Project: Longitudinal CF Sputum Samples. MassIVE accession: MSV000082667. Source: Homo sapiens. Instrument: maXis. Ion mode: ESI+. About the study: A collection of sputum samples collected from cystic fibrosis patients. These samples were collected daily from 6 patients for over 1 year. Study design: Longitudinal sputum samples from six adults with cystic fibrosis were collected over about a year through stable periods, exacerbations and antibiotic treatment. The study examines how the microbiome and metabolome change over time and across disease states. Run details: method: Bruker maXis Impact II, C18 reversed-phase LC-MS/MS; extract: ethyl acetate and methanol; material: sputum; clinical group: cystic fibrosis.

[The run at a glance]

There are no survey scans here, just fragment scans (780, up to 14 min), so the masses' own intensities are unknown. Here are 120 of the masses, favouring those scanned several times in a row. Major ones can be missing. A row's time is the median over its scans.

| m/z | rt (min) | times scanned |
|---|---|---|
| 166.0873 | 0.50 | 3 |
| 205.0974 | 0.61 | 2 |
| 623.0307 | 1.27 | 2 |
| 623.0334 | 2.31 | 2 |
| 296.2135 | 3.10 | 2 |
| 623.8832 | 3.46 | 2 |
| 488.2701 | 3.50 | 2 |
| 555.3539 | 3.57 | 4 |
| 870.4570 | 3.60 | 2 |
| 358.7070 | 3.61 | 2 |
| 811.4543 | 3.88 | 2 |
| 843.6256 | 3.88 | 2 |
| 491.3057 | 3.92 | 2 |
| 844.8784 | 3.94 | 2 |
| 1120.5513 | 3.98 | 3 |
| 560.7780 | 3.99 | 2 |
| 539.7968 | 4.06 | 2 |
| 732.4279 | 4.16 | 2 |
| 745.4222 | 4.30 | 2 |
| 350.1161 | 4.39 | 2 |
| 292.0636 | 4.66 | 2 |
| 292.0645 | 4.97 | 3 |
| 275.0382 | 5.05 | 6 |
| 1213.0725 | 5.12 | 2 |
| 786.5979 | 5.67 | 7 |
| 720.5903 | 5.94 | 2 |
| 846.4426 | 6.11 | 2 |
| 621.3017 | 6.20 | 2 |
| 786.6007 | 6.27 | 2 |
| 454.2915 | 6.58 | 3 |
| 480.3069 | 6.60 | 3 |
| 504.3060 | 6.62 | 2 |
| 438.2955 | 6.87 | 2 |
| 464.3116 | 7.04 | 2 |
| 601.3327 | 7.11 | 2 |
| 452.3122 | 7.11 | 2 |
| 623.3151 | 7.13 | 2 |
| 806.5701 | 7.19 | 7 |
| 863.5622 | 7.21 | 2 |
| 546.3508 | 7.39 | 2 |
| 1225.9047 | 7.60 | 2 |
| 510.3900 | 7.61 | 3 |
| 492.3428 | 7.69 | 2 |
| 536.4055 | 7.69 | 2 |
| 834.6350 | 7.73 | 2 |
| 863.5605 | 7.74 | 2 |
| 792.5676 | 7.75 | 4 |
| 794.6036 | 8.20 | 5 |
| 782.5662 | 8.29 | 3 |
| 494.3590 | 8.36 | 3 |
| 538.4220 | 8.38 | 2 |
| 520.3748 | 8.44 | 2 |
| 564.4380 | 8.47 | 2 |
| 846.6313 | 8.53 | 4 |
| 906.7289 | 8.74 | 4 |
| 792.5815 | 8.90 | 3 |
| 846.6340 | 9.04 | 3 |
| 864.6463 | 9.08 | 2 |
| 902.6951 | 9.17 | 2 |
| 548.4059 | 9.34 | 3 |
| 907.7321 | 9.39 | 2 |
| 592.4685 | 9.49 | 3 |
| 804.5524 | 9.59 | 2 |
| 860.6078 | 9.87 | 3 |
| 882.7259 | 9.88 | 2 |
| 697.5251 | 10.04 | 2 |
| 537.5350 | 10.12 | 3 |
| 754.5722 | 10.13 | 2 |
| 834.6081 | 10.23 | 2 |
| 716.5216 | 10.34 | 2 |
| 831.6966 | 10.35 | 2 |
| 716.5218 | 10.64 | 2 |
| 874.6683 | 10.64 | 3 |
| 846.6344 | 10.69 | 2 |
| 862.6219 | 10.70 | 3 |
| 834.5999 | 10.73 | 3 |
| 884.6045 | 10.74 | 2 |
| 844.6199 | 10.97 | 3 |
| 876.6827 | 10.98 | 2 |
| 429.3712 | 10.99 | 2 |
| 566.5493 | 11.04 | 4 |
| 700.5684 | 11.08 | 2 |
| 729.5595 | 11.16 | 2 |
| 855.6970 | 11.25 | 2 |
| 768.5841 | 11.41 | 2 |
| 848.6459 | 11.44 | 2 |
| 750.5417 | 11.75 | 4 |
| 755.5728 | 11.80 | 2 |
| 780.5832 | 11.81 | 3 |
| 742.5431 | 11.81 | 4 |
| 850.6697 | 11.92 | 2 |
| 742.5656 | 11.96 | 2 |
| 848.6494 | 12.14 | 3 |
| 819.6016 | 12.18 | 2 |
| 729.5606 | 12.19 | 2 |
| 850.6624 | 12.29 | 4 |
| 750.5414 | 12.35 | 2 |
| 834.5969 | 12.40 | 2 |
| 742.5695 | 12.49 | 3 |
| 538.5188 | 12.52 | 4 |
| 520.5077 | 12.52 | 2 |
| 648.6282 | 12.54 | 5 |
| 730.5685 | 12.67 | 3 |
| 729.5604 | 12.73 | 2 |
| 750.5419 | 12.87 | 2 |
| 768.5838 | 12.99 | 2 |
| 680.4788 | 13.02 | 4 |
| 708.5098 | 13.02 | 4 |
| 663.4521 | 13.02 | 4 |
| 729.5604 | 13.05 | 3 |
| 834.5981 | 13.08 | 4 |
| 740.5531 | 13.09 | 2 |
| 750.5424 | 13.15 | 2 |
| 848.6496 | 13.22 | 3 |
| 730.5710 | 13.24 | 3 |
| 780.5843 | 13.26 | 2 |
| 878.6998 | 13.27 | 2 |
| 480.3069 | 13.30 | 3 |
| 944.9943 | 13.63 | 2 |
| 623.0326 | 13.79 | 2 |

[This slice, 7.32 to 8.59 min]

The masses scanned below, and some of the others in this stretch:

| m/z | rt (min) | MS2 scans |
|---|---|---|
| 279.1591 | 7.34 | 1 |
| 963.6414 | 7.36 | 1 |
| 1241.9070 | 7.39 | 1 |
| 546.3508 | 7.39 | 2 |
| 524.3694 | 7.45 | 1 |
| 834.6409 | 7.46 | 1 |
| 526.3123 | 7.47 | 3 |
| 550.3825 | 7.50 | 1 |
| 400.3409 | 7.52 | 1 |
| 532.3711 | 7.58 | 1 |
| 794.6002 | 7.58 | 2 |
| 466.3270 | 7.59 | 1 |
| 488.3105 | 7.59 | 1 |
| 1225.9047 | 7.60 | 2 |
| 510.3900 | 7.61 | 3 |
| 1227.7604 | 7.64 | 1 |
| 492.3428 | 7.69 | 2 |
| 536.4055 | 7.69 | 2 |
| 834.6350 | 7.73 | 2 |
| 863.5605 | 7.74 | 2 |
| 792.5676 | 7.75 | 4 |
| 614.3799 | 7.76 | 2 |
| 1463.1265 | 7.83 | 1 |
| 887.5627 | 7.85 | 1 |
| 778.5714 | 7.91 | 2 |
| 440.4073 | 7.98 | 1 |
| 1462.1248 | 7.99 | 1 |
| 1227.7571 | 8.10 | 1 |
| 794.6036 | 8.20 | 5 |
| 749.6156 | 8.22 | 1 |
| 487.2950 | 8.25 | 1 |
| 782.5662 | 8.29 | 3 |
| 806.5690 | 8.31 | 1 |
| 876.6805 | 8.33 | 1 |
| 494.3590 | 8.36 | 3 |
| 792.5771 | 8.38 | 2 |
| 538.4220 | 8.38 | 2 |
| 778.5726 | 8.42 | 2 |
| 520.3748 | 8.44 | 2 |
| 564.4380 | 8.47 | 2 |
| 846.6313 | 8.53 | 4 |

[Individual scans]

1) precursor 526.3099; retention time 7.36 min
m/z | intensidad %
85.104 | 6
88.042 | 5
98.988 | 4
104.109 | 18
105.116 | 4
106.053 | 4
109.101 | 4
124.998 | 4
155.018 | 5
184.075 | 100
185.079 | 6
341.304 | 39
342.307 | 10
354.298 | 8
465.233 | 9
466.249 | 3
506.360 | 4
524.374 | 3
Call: Probably LPS 18:0, C24H48NO9P, as [M+H]+.

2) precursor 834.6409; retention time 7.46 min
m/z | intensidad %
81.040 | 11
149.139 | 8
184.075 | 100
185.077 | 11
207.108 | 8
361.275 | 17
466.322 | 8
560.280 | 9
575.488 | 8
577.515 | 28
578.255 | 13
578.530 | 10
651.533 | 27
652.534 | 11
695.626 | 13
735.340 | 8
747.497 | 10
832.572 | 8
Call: Tentative composition C49H89NO7P+.

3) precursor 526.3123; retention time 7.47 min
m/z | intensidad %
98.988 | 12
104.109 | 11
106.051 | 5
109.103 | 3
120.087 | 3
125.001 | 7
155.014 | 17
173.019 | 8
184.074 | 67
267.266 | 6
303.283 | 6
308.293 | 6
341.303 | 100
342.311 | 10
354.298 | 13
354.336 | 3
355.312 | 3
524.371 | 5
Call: A weak lead: LPS 18:0, C24H48NO9P, [M+H]+.

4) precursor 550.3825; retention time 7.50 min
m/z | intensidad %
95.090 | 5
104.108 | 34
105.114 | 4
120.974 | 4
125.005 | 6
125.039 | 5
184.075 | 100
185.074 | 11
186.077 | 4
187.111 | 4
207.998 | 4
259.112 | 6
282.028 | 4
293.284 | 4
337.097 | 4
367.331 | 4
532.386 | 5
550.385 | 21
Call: C28H57NO7P+; most likely C28H56NO7P as [M+H]+. No structure assigned. Likely class: Glycerophospholipids.

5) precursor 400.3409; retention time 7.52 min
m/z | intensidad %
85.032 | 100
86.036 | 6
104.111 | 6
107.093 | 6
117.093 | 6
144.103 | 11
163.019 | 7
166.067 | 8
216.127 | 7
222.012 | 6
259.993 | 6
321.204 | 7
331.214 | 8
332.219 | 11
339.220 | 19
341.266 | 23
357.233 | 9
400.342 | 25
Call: Mass differences fit C3H9N to 341.266. Ion formula C23H46NO4+; adduct and structure open. Some main peaks are unassigned, so the spectrum may be mixed.

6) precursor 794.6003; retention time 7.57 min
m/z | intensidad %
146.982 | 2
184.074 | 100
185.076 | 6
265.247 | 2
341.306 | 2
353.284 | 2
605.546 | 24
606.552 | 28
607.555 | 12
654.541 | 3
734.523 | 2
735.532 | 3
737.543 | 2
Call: A weak lead: PC O-38:5, C46H84NO7P, [M+H]+. This scan alone may not settle the call.

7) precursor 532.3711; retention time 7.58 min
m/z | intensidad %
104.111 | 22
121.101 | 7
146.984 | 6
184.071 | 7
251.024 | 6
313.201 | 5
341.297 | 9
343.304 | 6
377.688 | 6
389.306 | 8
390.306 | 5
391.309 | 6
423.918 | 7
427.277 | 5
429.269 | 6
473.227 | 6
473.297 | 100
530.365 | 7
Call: Mass differences fit C3H9N to 473.297. Fragment formulas: 473.297 C23H47NaO6P+, 389.306 C25H41O3+, 121.101 C9H13+. A weak lead: LPC O-18:0, C26H56NO6P, [M+Na]+.

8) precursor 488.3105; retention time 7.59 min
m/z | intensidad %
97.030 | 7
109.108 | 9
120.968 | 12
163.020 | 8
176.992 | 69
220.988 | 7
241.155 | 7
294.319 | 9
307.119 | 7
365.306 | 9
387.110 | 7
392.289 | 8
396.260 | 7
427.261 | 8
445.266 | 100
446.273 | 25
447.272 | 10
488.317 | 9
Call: Assigned product ions: 445.266 C21H43NaO6P+, 396.260 C20H40NNaO3P+, 176.992 C3H7NaO5P+, 120.968 C2H2O4P+. A weak lead: LPE O-18:1, C23H48NO6P, [M+Na]+.

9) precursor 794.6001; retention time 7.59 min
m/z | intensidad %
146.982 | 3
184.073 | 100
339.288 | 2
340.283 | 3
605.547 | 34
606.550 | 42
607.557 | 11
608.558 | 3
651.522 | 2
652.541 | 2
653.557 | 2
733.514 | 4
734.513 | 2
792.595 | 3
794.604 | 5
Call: A weak lead: PC O-38:5, C46H84NO7P, [M+H]+. This scan alone may not settle the call.

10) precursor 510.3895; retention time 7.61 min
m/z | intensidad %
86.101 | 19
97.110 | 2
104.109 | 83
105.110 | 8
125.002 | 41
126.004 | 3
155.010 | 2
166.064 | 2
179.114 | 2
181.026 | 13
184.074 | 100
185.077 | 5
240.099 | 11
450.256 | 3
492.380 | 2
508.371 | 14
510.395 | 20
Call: Appears at about the same time as scan 7, and the two masses fit one molecule, C26H56NO6P, as [M+Na]+ there and [M+H]+ here. Probably LPC O-18:0, C26H56NO6P, as [M+H]+.

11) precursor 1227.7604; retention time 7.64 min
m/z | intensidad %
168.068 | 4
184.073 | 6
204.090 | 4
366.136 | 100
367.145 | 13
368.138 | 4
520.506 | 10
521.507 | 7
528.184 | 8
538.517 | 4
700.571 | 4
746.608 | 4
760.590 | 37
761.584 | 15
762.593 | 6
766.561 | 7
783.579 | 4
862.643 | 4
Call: C60H111N2O23+; most likely C60H110N2O23 as [M+H]+. No structure assigned. This scan alone may not settle the call.
Ranked candidates for C60H110N2O23 [M+H]+:
- Gb4Cer d18:1/16:0, CCCCCCCCCCCCCC=CC(O)C(COC1OC(CO)C(OC2OC(CO)C(OC3OC(CO)C(O)C(OC4OC(CO)C(O)C(O)C4NC(C)=O)C3O)C(O)C2O)C(O)C1O)NC(=O)CCCCCCCCCCCCCCC (0.10)
- GA1 d18:1/16:0, CCCCCCCCCCCCCC=CC(O)C(COC1OC(CO)C(OC2OC(CO)C(OC3OC(CO)C(O)C(OC4OC(CO)C(O)C(O)C4O)C3NC(C)=O)C(O)C2O)C(O)C1O)NC(=O)CCCCCCCCCCCCCCC (0.07)
- GA1 d18:0/28:5, CCCCCCC=CCCCCCCCC(=O)NC(COC1OC(CO)C(OC2OC(CO)C(OC3OC(CO)C(O)C(OC4OC(CO)C(O)C(O)C4O)C3NC(C)=O)C(O)C2O)C(O)C1O)C(O)CCCCCCCCCCCCCCC (0.06)
- GA1 d20:0/14:1, CCCCC=CCCCCCCCC(=O)NC(COC1OC(CO)C(OC2OC(CO)C(OC3OC(CO)C(O)C(OC4OC(CO)C(O)C(O)C4O)C3NC(C)=O)C(O)C2O)C(O)C1O)C(O)CCCCCCCCCCCCCCCCC (0.06)
- GA1 d18:0/32:6, CCCCCCCCCC=CCCCCC(=O)NC(COC1OC(CO)C(OC2OC(CO)C(OC3OC(CO)C(O)C(OC4OC(CO)C(O)C(O)C4O)C3NC(C)=O)C(O)C2O)C(O)C1O)C(O)CCCCCCCCCCCCCCC (0.05)
- something else (0.66)

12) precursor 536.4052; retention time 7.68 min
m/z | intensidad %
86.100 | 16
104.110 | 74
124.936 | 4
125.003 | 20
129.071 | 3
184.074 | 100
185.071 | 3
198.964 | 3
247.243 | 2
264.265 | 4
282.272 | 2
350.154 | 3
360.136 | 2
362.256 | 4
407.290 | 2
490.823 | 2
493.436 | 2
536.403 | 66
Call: C28H59NO6P+; most likely C28H58NO6P as [M+H]+. No structure assigned. Likely class: Glycerophospholipids. This scan alone may not settle the call.

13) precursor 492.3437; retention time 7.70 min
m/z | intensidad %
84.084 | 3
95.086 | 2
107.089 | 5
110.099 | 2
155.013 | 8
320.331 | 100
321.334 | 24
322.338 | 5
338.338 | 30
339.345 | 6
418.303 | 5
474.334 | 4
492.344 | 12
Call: Probably LPE O-20:2, C25H50NO6P, as [M+H]+.

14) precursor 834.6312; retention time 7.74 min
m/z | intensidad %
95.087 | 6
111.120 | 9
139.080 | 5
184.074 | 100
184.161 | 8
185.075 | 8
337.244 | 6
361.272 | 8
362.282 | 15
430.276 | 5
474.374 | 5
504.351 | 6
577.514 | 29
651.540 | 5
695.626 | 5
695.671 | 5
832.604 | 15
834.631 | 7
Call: Tentative composition C49H89NO7P+.

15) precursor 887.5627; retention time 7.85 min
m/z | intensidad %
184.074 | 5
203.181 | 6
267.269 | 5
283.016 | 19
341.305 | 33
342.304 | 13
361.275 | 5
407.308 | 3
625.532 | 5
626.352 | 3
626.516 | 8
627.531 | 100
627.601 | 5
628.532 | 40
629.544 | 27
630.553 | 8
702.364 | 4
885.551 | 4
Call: Peaks explained: 627.531 C41H71O4+, 341.305 C21H41O3+, 283.016 C15H8O4P+. A weak lead: PI 38:4, C47H83O13P, [M+H]+.

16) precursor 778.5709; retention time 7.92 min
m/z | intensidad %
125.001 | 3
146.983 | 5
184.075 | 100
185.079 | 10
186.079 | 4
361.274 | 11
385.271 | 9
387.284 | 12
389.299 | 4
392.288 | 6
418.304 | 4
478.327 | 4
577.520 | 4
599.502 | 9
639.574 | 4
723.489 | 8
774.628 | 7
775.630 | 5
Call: Tentative composition C45H81NO7P+.

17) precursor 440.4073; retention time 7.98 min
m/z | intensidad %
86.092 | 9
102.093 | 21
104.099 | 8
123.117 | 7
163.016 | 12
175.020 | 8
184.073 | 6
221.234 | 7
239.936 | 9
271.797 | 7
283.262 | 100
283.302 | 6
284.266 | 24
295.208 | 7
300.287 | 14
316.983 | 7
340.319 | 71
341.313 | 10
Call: Tentative composition C27H54NO3+. This scan alone may not settle the call.

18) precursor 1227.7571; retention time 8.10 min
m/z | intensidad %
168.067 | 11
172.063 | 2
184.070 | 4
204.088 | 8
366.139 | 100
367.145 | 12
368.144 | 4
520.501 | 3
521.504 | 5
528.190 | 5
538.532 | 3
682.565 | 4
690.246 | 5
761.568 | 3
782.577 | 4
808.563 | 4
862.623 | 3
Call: [M+H]+ of C60H110N2O23; a weak lead is CCCCCCCCCCCCCC=CC(O)C(COC1OC(CO)C(OC2OC(CO)C(OC3OC(CO)C(O)C(O)C3NC(C)=O)C(OC3OC(CO)C(O)C(O)C3O)C2O)C(O)C1O)NC(=O)CCCCCCCCCCCCCCC or something close to it.

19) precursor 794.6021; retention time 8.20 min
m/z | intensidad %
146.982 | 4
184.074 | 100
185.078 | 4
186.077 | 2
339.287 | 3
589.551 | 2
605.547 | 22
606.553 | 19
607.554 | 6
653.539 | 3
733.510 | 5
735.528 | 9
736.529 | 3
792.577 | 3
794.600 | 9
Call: C46H85NO7P+; most likely C46H84NO7P as [M+H]+. No structure assigned. Likely class: Glycerophospholipids. This scan alone may not settle the call.

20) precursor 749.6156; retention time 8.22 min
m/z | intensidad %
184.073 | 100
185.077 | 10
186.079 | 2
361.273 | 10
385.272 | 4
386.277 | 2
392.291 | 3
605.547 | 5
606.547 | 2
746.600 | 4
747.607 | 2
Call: Candidate ion formulas, none certain: C41H86N2O7P+, score 0.19. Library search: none.

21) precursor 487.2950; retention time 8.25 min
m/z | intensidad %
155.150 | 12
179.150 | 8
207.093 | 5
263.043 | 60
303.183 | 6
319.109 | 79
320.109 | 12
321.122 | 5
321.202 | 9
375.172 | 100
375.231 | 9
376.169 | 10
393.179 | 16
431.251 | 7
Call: Tentative composition C29H44O4P+. This scan alone may not settle the call.

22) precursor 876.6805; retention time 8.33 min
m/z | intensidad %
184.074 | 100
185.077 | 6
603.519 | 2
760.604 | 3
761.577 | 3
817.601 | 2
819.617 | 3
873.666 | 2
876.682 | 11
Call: Probably PC O-44:6, C52H94NO7P, as [M+H]+.

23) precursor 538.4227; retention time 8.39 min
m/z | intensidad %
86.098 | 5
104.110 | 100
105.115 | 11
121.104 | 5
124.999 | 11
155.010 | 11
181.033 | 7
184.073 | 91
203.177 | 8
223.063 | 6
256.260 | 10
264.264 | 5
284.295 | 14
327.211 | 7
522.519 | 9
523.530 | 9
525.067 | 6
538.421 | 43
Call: Ion formula C28H61NO6P+; adduct and structure open. This scan alone may not settle the call.

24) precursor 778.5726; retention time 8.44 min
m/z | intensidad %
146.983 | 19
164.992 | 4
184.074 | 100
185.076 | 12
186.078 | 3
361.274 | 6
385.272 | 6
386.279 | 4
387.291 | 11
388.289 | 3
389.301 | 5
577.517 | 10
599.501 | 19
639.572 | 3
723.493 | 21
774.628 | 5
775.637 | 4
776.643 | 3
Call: Fragments: 599.501 C39H67O4+, 577.517 C37H69O4+, 361.274 C23H37O3+, 146.983 C4H4O4P+. C45H81NO7P+; most likely C45H80NO7P as [M+H]+. No structure assigned.

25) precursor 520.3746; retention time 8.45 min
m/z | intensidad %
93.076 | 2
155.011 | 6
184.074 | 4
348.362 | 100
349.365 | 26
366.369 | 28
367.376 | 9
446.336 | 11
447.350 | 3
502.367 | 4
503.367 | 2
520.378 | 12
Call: Peaks explained: 446.336 C24H49NO4P+, 348.362 C24H46N+. Probably LPE O-22:2, C27H54NO6P, as [M+H]+.

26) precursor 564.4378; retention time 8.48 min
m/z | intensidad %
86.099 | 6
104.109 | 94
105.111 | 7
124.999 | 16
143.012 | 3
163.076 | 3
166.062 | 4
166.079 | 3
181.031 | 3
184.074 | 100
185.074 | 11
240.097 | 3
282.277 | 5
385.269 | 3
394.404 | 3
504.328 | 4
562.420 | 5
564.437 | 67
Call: Ion formula C30H63NO6P+; adduct and structure open.

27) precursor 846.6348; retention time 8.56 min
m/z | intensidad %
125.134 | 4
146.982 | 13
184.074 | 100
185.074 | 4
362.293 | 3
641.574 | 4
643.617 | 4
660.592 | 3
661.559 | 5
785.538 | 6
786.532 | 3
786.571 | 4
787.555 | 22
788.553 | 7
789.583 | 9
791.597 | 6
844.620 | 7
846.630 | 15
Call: C50H89NO7P+; most likely C50H88NO7P as [M+H]+. No structure assigned. Likely class: Glycerophospholipids. This scan alone may not settle the call.

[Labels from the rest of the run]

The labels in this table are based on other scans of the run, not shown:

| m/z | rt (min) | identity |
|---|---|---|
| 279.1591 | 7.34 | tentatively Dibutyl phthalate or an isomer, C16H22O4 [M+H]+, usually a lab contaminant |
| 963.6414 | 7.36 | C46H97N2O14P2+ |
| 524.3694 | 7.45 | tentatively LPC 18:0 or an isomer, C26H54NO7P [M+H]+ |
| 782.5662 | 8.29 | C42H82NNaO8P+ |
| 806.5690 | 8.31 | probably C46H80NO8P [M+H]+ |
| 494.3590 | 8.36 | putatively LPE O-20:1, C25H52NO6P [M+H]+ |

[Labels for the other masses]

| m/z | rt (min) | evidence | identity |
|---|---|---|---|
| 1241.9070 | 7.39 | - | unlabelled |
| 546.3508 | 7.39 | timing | probably [M+Na]+ of the molecule that gives 524.3694 (tentatively LPC 18:0 or an isomer) |
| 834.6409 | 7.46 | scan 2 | tentatively C49H89NO7P+ |
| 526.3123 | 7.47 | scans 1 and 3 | likely LPS 18:0, C24H48NO9P [M+H]+ |
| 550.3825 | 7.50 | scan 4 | probably C28H56NO7P [M+H]+ |
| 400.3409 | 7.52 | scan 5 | probably C23H46NO4+ (the spectrum may be mixed) |
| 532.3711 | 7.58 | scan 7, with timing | probably [M+Na]+ of the molecule that gives 510.3900 (likely LPC O-18:0) |
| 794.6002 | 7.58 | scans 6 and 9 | tentatively PC O-38:5, C46H84NO7P [M+H]+ |
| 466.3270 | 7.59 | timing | probably [M+H]+ of the molecule that gives 488.3105 (tentatively LPE O-18:1) |
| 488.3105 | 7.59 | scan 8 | tentatively LPE O-18:1, C23H48NO6P [M+Na]+ |
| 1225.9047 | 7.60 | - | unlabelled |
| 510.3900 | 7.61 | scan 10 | likely LPC O-18:0, C26H56NO6P [M+H]+ |
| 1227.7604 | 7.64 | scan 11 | probably C60H110N2O23 [M+H]+ |
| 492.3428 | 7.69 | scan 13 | likely LPE O-20:2, C25H50NO6P [M+H]+ |
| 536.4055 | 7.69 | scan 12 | probably C28H58NO6P [M+H]+ |
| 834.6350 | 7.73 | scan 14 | tentatively C49H89NO7P+ |
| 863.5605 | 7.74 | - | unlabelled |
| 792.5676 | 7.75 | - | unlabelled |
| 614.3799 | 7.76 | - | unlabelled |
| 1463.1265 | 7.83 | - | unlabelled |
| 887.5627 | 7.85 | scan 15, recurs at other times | tentatively PI 38:4, C47H83O13P [M+H]+ (perhaps background, or a peak's tail) |
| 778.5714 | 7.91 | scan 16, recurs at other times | tentatively C45H81NO7P+ (perhaps background, or a peak's tail) |
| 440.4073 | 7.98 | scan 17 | tentatively C27H54NO3+ |
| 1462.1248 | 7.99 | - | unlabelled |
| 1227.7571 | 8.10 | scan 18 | tentatively CCCCCCCCCCCCCC=CC(O)C(COC1OC(CO)C(OC2OC(CO)C(OC3OC(CO)C(O)C(O)C3NC(C)=O)C(OC3OC(CO)C(O)C(O)C3O)C2O)C(O)C1O)NC(=O)CCCCCCCCCCCCCCC or an isomer, C60H110N2O23 [M+H]+ |
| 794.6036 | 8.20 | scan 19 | probably C46H84NO7P [M+H]+ |
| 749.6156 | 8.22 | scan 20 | unlabelled |
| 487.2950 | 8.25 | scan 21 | tentatively C29H44O4P+ |
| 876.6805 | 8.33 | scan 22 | likely PC O-44:6, C52H94NO7P [M+H]+ |
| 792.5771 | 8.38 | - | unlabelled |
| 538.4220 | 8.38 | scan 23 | probably C28H61NO6P+ |
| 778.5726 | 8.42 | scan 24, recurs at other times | probably C45H80NO7P [M+H]+ (perhaps background, or a peak's tail) |
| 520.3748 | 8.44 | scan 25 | likely LPE O-22:2, C27H54NO6P [M+H]+ |
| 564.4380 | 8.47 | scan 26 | probably C30H63NO6P+ |
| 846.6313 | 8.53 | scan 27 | probably C50H88NO7P [M+H]+ |

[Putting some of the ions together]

- At 7.45 min, 2 masses probably come from one molecule, tentatively LPC 18:0 or an isomer (C26H54NO7P): 524.3694 [M+H]+ and 546.3508 [M+Na]+.
- At 7.59 min, 2 masses probably come from one molecule, tentatively LPE O-18:1 (C23H48NO6P): 488.3105 [M+Na]+ and 466.3270 [M+H]+.
- At 7.61 min, 2 masses probably come from one molecule, likely LPC O-18:0 (C26H56NO6P): 510.3900 [M+H]+ and 532.3711 [M+Na]+.